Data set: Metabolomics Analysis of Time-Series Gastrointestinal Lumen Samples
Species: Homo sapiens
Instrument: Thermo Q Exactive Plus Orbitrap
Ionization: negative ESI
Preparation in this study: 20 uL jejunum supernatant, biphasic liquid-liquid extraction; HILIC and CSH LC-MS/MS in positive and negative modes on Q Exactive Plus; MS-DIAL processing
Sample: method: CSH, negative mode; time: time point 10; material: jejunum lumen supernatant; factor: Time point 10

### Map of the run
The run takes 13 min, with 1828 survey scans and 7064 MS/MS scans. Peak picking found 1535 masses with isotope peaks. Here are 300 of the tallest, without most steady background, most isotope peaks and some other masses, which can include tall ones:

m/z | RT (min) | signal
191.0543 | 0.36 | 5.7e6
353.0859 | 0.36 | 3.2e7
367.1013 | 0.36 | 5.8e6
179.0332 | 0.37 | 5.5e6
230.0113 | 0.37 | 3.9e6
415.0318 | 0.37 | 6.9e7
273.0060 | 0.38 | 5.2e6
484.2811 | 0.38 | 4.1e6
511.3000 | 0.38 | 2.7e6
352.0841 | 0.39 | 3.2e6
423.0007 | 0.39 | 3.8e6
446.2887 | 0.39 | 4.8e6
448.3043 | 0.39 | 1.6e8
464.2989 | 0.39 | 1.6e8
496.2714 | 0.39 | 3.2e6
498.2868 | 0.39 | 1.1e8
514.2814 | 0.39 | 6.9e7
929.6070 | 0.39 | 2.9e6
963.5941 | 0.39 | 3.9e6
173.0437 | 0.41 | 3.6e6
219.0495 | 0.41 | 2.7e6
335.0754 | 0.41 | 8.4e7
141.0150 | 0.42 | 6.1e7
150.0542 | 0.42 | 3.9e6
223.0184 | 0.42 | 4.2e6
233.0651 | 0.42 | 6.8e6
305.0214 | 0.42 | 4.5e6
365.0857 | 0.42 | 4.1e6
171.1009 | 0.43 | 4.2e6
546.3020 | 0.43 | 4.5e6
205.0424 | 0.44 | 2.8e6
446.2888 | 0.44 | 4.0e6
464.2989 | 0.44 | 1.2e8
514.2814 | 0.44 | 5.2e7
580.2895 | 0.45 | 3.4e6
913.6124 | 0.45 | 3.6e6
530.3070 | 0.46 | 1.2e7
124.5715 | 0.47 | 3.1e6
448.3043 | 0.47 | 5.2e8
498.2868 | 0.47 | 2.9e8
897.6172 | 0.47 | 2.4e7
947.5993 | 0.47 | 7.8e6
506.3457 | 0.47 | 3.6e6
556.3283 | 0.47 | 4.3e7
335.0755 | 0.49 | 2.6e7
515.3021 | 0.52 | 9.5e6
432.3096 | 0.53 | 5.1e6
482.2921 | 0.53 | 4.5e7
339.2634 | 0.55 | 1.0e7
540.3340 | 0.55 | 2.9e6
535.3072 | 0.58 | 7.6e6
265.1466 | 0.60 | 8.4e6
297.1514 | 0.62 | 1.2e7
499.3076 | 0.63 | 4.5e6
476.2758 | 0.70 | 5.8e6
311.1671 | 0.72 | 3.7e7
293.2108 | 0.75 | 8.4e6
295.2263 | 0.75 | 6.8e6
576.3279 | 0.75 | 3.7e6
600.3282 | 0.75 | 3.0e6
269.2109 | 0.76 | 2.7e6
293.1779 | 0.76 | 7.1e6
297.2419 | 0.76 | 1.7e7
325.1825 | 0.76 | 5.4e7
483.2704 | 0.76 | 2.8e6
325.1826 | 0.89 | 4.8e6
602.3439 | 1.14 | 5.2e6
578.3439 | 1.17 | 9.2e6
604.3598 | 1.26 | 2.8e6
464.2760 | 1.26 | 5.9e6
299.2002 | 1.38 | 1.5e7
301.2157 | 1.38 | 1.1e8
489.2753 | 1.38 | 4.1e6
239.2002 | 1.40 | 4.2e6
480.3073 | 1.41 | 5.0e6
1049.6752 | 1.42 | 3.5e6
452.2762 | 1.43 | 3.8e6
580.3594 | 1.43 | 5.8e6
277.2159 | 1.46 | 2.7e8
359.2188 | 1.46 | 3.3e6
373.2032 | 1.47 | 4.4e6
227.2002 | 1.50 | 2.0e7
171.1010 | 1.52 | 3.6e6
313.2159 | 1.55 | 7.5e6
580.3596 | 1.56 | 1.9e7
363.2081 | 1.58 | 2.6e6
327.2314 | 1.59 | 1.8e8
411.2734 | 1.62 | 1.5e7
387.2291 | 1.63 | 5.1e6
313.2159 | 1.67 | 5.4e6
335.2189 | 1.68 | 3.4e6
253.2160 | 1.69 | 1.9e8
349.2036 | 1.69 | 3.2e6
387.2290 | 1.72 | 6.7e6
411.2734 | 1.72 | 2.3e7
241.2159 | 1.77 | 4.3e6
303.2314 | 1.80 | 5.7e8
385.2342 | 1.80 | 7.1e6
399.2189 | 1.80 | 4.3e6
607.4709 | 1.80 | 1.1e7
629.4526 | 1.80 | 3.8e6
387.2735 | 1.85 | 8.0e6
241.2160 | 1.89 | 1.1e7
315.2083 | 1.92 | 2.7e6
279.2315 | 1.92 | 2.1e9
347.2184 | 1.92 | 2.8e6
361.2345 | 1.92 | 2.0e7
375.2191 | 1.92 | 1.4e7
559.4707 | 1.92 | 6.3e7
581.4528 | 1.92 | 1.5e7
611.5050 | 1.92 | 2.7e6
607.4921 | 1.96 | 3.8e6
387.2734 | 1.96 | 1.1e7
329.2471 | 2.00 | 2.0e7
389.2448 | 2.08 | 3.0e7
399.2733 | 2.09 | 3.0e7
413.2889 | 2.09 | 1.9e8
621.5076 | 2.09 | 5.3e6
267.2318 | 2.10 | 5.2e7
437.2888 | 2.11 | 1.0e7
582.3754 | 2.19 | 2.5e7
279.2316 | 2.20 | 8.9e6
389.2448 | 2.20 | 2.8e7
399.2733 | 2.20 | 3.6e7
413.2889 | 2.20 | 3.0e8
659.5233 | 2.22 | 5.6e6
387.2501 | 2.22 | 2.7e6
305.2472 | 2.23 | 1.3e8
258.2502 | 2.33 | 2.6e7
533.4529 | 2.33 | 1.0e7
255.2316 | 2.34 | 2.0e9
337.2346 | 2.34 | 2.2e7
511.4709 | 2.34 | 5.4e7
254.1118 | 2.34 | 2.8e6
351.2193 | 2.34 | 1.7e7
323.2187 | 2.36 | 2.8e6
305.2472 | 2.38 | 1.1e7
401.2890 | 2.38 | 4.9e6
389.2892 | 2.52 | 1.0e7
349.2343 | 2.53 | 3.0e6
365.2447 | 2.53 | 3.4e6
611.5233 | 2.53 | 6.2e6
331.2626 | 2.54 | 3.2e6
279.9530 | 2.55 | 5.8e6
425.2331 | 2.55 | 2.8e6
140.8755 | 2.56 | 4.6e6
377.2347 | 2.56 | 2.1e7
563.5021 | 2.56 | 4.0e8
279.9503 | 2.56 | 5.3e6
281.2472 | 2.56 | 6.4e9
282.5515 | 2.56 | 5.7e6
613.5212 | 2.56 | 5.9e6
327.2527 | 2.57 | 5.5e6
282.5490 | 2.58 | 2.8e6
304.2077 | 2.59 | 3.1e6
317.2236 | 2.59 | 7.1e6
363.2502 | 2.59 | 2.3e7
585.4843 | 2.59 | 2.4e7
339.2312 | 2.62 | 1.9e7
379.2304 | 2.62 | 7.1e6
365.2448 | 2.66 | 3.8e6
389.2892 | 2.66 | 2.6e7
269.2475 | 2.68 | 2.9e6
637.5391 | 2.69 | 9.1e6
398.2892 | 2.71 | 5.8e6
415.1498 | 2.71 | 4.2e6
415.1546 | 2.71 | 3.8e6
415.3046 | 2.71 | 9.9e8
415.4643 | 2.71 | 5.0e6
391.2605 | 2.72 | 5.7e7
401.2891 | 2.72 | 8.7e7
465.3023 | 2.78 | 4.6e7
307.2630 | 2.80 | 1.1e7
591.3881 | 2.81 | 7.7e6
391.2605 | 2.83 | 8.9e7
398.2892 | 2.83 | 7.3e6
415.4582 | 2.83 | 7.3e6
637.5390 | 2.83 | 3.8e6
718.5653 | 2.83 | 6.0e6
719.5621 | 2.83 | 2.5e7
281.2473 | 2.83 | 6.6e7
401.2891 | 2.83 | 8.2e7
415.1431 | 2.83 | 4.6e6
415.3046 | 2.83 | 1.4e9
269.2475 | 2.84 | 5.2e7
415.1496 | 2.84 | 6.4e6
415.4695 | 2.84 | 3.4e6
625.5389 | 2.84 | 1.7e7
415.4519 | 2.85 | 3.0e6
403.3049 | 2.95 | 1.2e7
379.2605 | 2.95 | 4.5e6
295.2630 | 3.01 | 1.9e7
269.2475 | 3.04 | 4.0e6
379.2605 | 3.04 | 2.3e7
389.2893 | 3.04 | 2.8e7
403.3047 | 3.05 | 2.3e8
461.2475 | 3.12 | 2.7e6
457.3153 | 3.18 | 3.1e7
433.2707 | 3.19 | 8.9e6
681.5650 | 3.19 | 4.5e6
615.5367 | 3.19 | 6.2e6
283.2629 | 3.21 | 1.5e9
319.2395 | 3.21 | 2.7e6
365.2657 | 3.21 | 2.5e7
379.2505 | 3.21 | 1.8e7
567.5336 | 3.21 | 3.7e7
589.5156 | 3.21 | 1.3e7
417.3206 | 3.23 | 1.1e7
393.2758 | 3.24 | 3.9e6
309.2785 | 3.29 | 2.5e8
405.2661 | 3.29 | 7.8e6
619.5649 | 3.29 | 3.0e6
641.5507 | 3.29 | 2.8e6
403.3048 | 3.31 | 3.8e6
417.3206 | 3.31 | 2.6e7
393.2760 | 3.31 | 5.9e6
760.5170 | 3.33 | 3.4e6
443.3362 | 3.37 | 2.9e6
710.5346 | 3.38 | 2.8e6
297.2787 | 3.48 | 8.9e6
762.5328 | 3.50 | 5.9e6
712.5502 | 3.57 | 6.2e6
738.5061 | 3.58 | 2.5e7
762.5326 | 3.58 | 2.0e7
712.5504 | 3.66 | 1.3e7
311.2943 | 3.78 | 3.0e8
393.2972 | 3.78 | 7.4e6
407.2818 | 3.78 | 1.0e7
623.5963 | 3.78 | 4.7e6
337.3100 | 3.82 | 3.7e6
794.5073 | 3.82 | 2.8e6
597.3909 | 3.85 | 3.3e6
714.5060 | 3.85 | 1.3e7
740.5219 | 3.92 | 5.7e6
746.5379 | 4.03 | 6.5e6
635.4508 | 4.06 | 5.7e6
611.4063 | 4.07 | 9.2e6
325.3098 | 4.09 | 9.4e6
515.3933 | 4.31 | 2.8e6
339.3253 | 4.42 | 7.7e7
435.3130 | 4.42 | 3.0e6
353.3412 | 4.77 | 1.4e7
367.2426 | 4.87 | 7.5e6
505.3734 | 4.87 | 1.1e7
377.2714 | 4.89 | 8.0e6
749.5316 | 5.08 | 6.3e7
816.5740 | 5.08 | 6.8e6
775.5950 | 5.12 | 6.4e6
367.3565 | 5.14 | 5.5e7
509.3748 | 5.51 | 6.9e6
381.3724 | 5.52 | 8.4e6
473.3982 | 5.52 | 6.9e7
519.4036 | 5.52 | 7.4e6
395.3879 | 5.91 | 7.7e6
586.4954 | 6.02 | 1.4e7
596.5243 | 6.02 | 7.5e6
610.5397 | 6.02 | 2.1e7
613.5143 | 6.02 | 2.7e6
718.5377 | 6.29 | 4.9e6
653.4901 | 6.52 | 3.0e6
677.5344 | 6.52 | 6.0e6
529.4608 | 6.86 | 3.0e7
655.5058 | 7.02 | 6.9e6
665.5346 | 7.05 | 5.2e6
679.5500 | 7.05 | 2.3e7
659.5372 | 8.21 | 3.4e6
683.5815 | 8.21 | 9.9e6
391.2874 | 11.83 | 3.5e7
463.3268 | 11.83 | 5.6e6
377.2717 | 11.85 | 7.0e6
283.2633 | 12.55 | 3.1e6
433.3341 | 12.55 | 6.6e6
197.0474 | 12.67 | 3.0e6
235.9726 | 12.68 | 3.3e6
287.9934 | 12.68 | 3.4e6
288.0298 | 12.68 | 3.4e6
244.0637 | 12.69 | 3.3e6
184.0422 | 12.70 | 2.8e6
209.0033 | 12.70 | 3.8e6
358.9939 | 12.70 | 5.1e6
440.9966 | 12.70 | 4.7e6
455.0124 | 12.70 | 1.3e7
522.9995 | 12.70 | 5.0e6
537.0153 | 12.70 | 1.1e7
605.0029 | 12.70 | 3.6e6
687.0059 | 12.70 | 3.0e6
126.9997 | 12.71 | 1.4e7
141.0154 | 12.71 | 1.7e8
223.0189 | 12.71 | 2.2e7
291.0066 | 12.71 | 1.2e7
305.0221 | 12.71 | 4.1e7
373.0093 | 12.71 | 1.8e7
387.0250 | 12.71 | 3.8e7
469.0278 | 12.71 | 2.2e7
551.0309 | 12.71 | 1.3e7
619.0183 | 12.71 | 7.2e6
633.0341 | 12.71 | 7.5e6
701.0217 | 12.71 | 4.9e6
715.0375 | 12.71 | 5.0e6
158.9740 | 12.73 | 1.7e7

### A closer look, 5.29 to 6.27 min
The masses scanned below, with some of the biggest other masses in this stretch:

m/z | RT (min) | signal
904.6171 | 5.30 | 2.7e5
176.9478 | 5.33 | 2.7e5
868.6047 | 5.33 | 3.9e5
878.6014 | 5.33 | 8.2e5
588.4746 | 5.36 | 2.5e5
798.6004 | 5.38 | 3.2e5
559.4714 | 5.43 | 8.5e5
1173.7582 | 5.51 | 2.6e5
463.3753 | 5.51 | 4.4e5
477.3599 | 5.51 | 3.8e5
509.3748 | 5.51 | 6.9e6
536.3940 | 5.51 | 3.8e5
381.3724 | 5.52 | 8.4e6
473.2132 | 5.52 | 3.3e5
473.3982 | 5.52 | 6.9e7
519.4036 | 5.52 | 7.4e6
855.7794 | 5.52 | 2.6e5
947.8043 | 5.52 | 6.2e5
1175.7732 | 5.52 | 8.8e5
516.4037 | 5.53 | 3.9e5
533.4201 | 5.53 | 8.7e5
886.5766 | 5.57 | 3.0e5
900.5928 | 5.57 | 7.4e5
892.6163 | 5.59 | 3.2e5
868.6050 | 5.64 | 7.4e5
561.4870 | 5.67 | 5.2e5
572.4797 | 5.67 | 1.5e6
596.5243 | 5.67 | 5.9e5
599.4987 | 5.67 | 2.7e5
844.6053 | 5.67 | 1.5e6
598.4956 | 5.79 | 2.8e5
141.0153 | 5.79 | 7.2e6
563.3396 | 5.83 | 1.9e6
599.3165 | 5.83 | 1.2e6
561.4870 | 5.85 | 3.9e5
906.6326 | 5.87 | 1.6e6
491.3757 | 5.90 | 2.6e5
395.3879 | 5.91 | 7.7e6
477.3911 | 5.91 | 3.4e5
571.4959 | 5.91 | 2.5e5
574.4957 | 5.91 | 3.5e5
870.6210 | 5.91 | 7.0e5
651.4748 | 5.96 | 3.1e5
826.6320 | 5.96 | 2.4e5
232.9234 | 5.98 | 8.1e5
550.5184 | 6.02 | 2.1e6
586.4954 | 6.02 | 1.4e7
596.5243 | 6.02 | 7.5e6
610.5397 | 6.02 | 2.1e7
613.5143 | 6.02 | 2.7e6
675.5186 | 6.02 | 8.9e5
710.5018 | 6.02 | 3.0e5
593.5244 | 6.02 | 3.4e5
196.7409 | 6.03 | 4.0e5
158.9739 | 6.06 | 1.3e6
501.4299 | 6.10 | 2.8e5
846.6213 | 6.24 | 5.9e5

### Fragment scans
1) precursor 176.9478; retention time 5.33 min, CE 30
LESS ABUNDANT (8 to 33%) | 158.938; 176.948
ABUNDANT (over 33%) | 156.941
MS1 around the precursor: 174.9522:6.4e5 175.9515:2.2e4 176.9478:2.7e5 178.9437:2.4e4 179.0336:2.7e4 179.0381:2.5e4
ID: Neutral losses: H2O to 158.938, HF to 156.941. No formula scored well. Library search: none.

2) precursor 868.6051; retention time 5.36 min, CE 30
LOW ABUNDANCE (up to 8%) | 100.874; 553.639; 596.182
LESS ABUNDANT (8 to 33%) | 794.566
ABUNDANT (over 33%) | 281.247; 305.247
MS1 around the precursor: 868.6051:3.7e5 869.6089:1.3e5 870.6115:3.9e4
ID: Lipid: PC 18:1_20:3 (C46H84NO8P, [M+CH3COO]-). Chain lengths come from the fragments; sn-positions and double-bond positions are open.
Peak assignments:
281.247 C18H33O2-
305.247 C20H33O2-
794.566 C45H81NO8P- (loss of C3H6O2)

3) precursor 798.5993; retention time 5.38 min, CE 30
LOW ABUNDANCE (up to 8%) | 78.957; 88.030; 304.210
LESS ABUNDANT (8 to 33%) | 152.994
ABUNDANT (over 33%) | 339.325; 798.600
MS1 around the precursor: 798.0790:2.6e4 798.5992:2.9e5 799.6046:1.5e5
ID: Ion C45H85NO8P-, likely [M-H]- of C45H86NO8P; structure open. Confidence 1.00. Likely class: Glycerophospholipids.
Peak assignments:
304.210 C15H30NO5-
339.325 C22H43O2-
798.600 precursor
Structure candidates for C45H86NO8P [M-H]-, most likely first:
CCCCCC=CCC=CCCCCCCCC(=O)NCCOP(=O)(O)OCC(O)COC(=O)CCCCCCCCCCCCCCCCCCCCC (0.44)
CCCC=CCC=CCCCCCCCC(=O)NCCOP(=O)(O)OCC(O)COC(=O)CCCCCCCCCCCCCCCCCCCCCCC (0.06)
CCCCCC=CCC=CCCCCCCCCCCCC(=O)NCCOP(=O)(O)OCC(O)COC(=O)CCCCCCCCCCCCCCCCC (0.04)
CCCCC=CCC=CCCCCCCCC(=O)NCCOP(=O)(O)OCC(O)COC(=O)CCCCCCCCCCCCCCCCCCCCCC (0.03)
something else (0.43)

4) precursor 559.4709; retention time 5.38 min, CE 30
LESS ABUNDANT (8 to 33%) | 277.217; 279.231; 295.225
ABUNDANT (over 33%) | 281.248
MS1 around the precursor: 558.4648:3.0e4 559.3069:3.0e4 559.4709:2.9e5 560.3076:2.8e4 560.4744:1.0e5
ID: Composition C36H63O4-; not identified further. Confidence 1.00. Likely class: Fatty Acyls.
Peak assignments:
277.217 C18H29O2-
279.231 C18H31O2-
281.248 C18H33O2-
295.225 C18H31O3-

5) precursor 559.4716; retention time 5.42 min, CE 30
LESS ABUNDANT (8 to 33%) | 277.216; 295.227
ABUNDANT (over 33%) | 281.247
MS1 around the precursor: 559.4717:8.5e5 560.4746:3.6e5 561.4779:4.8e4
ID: Composition C36H63O4-; not identified further. Confidence 1.00.
Peak assignments:
277.216 C18H29O2-
281.247 C18H33O2-
295.227 C18H31O3-

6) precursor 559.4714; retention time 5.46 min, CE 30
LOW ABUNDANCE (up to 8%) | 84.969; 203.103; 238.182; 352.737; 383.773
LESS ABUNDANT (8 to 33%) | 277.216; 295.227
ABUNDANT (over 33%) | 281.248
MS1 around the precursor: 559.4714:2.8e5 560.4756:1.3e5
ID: Composition C36H63O4-; not identified further. Confidence 1.00.
Peak assignments:
277.216 C18H29O2-
281.248 C18H33O2-
295.227 C18H31O3-

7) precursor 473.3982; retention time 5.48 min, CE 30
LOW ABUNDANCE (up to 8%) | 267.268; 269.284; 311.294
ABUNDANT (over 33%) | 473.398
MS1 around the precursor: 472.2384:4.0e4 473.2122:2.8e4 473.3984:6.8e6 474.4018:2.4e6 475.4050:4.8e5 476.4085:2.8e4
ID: Ion C31H53O3-, likely [M-H]- of C31H54O3; structure open. Confidence 0.99. Likely class: Fatty Acyls.
Peak assignments:
267.268 C18H35O-
269.284 C18H37O-
311.294 C20H39O2-
473.398 precursor
Structure candidates for C31H54O3 [M-H]-, most likely first:
octadecyl 3-(3-tert-butyl-4-hydroxyphenyl)propanoate, CCCCCCCCCCCCCCCCCCOC(=O)CCc1ccc(O)c(C(C)(C)C)c1 (0.13)
something else (0.87)

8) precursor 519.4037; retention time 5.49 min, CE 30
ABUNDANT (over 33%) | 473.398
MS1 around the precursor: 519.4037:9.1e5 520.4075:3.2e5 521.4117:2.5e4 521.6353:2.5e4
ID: Appears at about the same time as scan 7, and together they fit one molecule, C31H54O3, as [M-H]- there and [M+HCOO]- here. So this ion is probably C32H55O5-.
Peak assignments:
473.398 C31H53O3- (loss of CH2O2)

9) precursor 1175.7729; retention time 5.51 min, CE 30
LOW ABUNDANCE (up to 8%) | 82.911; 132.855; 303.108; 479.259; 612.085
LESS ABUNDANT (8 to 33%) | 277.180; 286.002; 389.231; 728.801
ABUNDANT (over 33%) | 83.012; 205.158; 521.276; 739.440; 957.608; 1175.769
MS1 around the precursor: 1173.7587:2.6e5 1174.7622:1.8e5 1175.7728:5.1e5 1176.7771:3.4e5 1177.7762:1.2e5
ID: [M-H]- of C73H108O12. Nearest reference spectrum Antioxidant 1010, CC(C)(C)c1cc(CCC(=O)OCC(COC(=O)CCc2cc(C(C)(C)C)c(O)c(C(C)(C)C)c2)(COC(=O)CCc2cc(C(C)(C)C)c(O)c(C(C)(C)C)c2)COC(=O)CCc2cc(C(C)(C)C)c(O)c(C(C)(C)C)c2)cc(C(C)(C)C)c1O; the fit is partial, so an isomer is as likely.
Peak assignments:
83.012 C4H3O2-
205.158 C14H21O-
277.180 C17H25O3-
389.231 C23H33O5-
739.440 C43H63O10-
957.608 C58H85O11-
1175.769 precursor

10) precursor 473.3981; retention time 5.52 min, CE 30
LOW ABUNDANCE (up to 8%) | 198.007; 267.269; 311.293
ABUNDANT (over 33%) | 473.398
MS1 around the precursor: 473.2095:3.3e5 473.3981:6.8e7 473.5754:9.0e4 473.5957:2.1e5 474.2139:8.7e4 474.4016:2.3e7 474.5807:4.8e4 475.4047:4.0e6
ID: Composition C31H53O3-; not identified further. Confidence 0.98.
Peak assignments:
267.269 C18H35O-
311.293 C20H39O2-
473.398 precursor
Structure candidates for C31H54O3 [M-H]-, most likely first:
octadecyl 2-[(4-hydroxyphenyl)methyl]-3,3-dimethylbutanoate, CCCCCCCCCCCCCCCCCCOC(=O)C(Cc1ccc(O)cc1)C(C)(C)C (0.11)
octadecyl 3-(3-butyl-4-hydroxyphenyl)propanoate, CCCCCCCCCCCCCCCCCCOC(=O)CCc1ccc(O)c(CCCC)c1 (0.05)
octadecyl 3-(3-tert-butyl-4-hydroxyphenyl)propanoate, CCCCCCCCCCCCCCCCCCOC(=O)CCc1ccc(O)c(C(C)(C)C)c1 (0.05)
octadecyl 3-(4-hydroxyphenyl)-4,4-dimethylpentanoate, CCCCCCCCCCCCCCCCCCOC(=O)CC(c1ccc(O)cc1)C(C)(C)C (0.05)
octadecyl 3-(3-butan-2-yl-4-hydroxyphenyl)propanoate, CCCCCCCCCCCCCCCCCCOC(=O)CCc1ccc(O)c(C(C)CC)c1 (0.03)
something else (0.71)

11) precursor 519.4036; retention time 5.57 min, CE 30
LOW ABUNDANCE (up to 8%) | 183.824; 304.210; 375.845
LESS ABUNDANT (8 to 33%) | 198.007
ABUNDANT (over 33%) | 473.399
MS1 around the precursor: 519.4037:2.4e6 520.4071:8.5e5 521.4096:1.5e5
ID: Comes out with scan 7, and the two masses fit one molecule, C31H54O3, as [M-H]- there and [M+HCOO]- here. The ion is then C32H55O5-.
Peak assignments:
473.399 C31H53O3- (loss of CH2O2)

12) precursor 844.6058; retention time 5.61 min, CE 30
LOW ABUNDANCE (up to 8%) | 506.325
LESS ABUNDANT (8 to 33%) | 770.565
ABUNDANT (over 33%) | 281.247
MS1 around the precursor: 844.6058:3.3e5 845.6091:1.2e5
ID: Composition C46H87NO10P-; not identified further. Confidence 0.99.
Peak assignments:
281.247 C18H33O2-
770.565 C43H81NO8P- (loss of C3H6O2)

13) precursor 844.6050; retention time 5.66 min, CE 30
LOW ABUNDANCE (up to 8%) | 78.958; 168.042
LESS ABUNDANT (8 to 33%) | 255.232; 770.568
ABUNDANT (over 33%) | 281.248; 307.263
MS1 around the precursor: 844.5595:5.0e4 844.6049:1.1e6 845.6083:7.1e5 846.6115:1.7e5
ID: [M+CH3COO]- of PC 18:1_18:1, C44H84NO8P (rule-based lipid annotation).
Peak assignments:
168.042 C4H11NO4P-
255.232 C16H31O2-
281.248 C18H33O2-
307.263 C20H35O2-
770.568 C43H81NO8P- (loss of C3H6O2)

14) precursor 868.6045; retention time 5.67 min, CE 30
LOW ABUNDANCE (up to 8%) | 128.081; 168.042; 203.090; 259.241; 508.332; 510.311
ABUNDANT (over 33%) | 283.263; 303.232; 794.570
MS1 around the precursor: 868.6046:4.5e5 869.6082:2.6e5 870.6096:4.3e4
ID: phosphatidylcholine; PC 18:0_20:4; C46H84NO8P; [M+CH3COO]-. Chain lengths come from the fragments; sn-positions and double-bond positions are open.
Peak assignments:
259.241 C19H31-
283.263 C18H35O2-
303.232 C20H31O2-
794.570 C45H81NO8P- (loss of C3H6O2)

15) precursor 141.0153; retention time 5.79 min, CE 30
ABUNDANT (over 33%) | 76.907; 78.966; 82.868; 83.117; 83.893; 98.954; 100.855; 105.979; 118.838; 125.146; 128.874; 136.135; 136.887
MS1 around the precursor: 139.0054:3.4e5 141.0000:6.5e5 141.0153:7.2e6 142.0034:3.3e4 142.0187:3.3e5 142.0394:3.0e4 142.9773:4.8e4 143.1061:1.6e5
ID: Likely inorganic or metal-containing ion. Confidence 0.65.

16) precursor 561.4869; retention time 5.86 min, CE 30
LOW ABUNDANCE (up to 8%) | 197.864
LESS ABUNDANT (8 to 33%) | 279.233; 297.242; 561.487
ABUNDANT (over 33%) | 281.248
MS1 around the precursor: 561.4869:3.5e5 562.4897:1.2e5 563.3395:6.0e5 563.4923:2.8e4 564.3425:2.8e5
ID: Composition C36H65O4-; not identified further. Confidence 1.00.
Peak assignments:
279.233 C18H31O2-
281.248 C18H33O2-
297.242 C18H33O3-
561.487 precursor

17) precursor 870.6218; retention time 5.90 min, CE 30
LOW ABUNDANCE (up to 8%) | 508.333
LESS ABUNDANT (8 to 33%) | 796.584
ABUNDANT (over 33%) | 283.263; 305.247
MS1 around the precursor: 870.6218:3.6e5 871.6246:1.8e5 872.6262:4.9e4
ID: PC 18:0_20:3, C46H86NO8P, [M+CH3COO]-; phosphatidylcholine by its class-specific fragments. Chain lengths come from the fragments; sn-positions and double-bond positions are open.
Peak assignments:
283.263 C18H35O2-
305.247 C20H33O2-
796.584 C45H83NO8P- (loss of C3H6O2)

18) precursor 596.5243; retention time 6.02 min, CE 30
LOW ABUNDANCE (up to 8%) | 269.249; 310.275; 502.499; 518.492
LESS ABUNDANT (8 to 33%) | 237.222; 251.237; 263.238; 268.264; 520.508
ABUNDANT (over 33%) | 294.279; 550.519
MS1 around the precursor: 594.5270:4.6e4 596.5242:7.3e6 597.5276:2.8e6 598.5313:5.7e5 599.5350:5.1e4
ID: Composition C36H70NO5-; not identified further. Confidence 1.00.
Peak assignments:
237.222 C16H29O-
251.237 C17H31O-
268.264 C17H34NO-
294.279 C19H36NO-
502.499 C34H64NO- (loss of C2H6O4)
518.492 C34H64NO2- (loss of C2H6O3)
520.508 C34H66NO2- (loss of C2H4O3)
550.519 C35H68NO3- (loss of CH2O2)

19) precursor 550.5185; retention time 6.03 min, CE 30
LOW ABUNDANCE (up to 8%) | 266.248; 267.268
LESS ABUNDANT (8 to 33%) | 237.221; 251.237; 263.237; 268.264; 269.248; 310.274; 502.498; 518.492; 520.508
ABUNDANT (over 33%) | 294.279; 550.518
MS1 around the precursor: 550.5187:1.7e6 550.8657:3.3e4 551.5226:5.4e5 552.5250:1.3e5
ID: Appears at about the same time as scan 18, and the two masses fit one molecule, C35H69NO3, as [M+HCOO]- there and [M-H]- here. Lipid Cer 35:1;O2 (C35H69NO3, [M-H]-), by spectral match. Only the total of carbons and double bonds is known.
Peak assignments:
237.221 C16H29O-
251.237 C17H31O-
263.237 C18H31O-
268.264 C17H34NO-
269.248 C17H33O2-
294.279 C19H36NO-
310.274 C19H36NO2-
502.498 C34H64NO- (loss of CH4O2)
518.492 C34H64NO2- (loss of CH4O)
520.508 C34H66NO2- (loss of CH2O)
550.518 precursor

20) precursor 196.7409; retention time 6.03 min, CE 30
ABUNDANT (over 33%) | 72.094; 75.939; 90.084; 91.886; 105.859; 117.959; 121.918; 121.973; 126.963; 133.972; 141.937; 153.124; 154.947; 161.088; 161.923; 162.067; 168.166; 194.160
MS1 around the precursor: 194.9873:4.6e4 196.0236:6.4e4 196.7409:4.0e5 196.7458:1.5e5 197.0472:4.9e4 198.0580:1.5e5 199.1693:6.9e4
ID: Likely inorganic or metal-containing ion. Confidence 0.65.

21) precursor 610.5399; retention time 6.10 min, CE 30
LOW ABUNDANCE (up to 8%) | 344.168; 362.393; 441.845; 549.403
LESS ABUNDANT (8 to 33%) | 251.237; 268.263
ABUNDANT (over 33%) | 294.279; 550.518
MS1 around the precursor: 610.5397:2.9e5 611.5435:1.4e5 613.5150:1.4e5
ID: Appears at about the same time as scan 19, and the two masses fit one molecule, C35H69NO3, as [M-H]- there and [M+CH3COO]- here. Likely the lipid Cer 35:1;O2 (C35H69NO3, [M+CH3COO]-). This ion alone may not settle the call. Confidence 0.84.
Peak assignments:
251.237 C17H31O-
268.263 C17H34NO-
294.279 C19H36NO-
550.518 C35H68NO3- (loss of C2H4O2)

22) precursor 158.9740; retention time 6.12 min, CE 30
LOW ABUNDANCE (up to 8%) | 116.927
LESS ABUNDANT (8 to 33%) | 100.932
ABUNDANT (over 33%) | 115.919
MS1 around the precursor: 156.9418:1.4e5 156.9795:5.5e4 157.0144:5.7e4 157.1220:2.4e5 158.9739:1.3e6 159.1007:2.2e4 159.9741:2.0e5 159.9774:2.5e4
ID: Likely inorganic or metal-containing ion. Confidence 0.80.

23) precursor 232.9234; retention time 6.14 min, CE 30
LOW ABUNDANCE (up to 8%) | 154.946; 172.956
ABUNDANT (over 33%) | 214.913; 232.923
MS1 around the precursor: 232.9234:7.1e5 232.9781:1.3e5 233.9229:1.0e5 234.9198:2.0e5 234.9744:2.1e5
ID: Likely inorganic or metal-containing ion. Confidence 0.80.

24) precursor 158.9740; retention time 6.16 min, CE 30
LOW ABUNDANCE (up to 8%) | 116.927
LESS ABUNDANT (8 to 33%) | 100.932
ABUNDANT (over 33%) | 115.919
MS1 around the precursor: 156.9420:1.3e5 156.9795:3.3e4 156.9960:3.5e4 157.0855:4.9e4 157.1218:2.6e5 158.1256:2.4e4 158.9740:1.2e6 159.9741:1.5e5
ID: Likely inorganic or metal-containing ion. Confidence 0.80.

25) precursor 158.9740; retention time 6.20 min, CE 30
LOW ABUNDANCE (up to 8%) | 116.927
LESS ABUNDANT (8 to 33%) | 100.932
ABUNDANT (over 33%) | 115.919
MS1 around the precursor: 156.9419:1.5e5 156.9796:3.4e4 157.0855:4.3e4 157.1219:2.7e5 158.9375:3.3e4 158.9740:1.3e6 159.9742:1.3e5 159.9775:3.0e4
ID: Likely inorganic or metal-containing ion. Confidence 0.80.

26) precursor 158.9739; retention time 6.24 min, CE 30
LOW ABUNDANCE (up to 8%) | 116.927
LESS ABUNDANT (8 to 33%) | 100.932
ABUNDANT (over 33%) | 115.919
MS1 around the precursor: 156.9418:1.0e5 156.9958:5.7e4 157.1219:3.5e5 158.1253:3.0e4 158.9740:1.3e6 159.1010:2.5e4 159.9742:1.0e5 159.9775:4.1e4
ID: Likely inorganic or metal-containing ion. Confidence 0.80.

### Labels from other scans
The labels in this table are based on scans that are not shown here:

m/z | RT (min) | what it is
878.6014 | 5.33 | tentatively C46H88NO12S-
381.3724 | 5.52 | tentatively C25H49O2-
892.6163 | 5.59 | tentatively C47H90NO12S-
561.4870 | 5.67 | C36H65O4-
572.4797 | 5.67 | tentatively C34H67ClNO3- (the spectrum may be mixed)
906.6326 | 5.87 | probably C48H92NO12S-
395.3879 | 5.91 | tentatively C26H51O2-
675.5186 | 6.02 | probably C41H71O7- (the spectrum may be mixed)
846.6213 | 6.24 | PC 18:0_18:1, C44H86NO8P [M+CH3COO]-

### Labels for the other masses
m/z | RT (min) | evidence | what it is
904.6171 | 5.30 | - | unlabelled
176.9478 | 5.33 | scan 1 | unlabelled
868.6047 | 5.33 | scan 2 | PC 18:1_20:3, C46H84NO8P [M+CH3COO]-
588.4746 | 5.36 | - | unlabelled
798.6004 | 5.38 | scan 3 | probably C45H86NO8P [M-H]-
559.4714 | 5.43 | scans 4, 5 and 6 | C36H63O4-
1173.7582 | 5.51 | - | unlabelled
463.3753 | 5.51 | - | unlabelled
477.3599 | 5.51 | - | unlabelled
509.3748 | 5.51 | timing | probably [M+Cl]- of the molecule that gives 473.3982 (C31H54O3)
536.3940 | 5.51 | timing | probably [M+NO3]- of the molecule that gives 473.3982 (C31H54O3)
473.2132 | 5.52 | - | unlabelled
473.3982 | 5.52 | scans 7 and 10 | probably C31H54O3 [M-H]-
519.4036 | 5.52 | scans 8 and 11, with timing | probably [M+HCOO]- of the molecule that gives 473.3982 (C31H54O3)
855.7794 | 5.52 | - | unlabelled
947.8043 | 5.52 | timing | probably [2M-H]- of the molecule that gives 473.3982 (C31H54O3)
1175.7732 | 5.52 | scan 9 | tentatively Antioxidant 1010 or an isomer, C73H108O12 [M-H]-, usually a lab contaminant
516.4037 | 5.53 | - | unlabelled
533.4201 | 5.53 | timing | probably [M+CH3COO]- of the molecule that gives 473.3982 (C31H54O3)
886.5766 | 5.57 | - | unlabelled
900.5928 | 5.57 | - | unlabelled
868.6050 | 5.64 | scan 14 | PC 18:0_20:4, C46H84NO8P [M+CH3COO]-
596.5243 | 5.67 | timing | probably [M+CH3COO]- of the molecule that gives 572.4797 (tentatively C34H67NO3)
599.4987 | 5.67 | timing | probably [M+NO3]- of the molecule that gives 572.4797 (tentatively C34H67NO3)
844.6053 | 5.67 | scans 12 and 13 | PC 18:1_18:1, C44H84NO8P [M+CH3COO]-
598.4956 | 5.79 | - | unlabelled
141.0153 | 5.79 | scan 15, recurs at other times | probably an inorganic or metal-containing ion (perhaps background, or a peak's tail)
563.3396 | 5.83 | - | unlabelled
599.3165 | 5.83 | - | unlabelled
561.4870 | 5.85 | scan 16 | C36H65O4-
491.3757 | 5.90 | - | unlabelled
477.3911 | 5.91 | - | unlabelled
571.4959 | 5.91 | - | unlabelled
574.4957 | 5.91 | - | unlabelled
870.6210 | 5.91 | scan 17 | PC 18:0_20:3, C46H86NO8P [M+CH3COO]-
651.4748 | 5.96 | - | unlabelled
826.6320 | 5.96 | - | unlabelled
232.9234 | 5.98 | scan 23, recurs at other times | probably an inorganic or metal-containing ion (perhaps background, or a peak's tail)
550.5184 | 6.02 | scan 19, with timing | probably [M-H]- of the molecule that gives 610.5397 (likely Cer 35:1;O2)
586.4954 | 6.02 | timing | probably [M+Cl]- of the molecule that gives 610.5397 (likely Cer 35:1;O2)
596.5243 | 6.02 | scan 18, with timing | probably [M+HCOO]- of the molecule that gives 610.5397 (likely Cer 35:1;O2)
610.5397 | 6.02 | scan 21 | likely Cer 35:1;O2, C35H69NO3 [M+CH3COO]-
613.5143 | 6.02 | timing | probably [M+NO3]- of the molecule that gives 610.5397 (likely Cer 35:1;O2)
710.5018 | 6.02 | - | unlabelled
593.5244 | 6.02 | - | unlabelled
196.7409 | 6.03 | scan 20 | probably an inorganic or metal-containing ion
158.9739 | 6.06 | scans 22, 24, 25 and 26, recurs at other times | probably an inorganic or metal-containing ion (perhaps background, or a peak's tail)
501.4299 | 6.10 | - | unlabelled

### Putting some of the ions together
- At 5.52 min, 6 masses probably come from one molecule, C31H54O3: 473.3982 [M-H]-, 519.4036 [M+HCOO]-, 533.4201 [M+CH3COO]-, 509.3748 [M+Cl]-, 536.3940 [M+NO3]- and 947.8043 [2M-H]-.
- At 5.67 min, 3 masses probably come from one molecule, C34H67NO3: 572.4797 [M+Cl]-, 596.5243 [M+CH3COO]- and 599.4987 [M+NO3]-.
- At 6.02 min, 5 masses probably come from one molecule, likely Cer 35:1;O2 (C35H69NO3): 610.5397 [M+CH3COO]-, 550.5184 [M-H]-, 596.5243 [M+HCOO]-, 586.4954 [M+Cl]- and 613.5143 [M+NO3]-.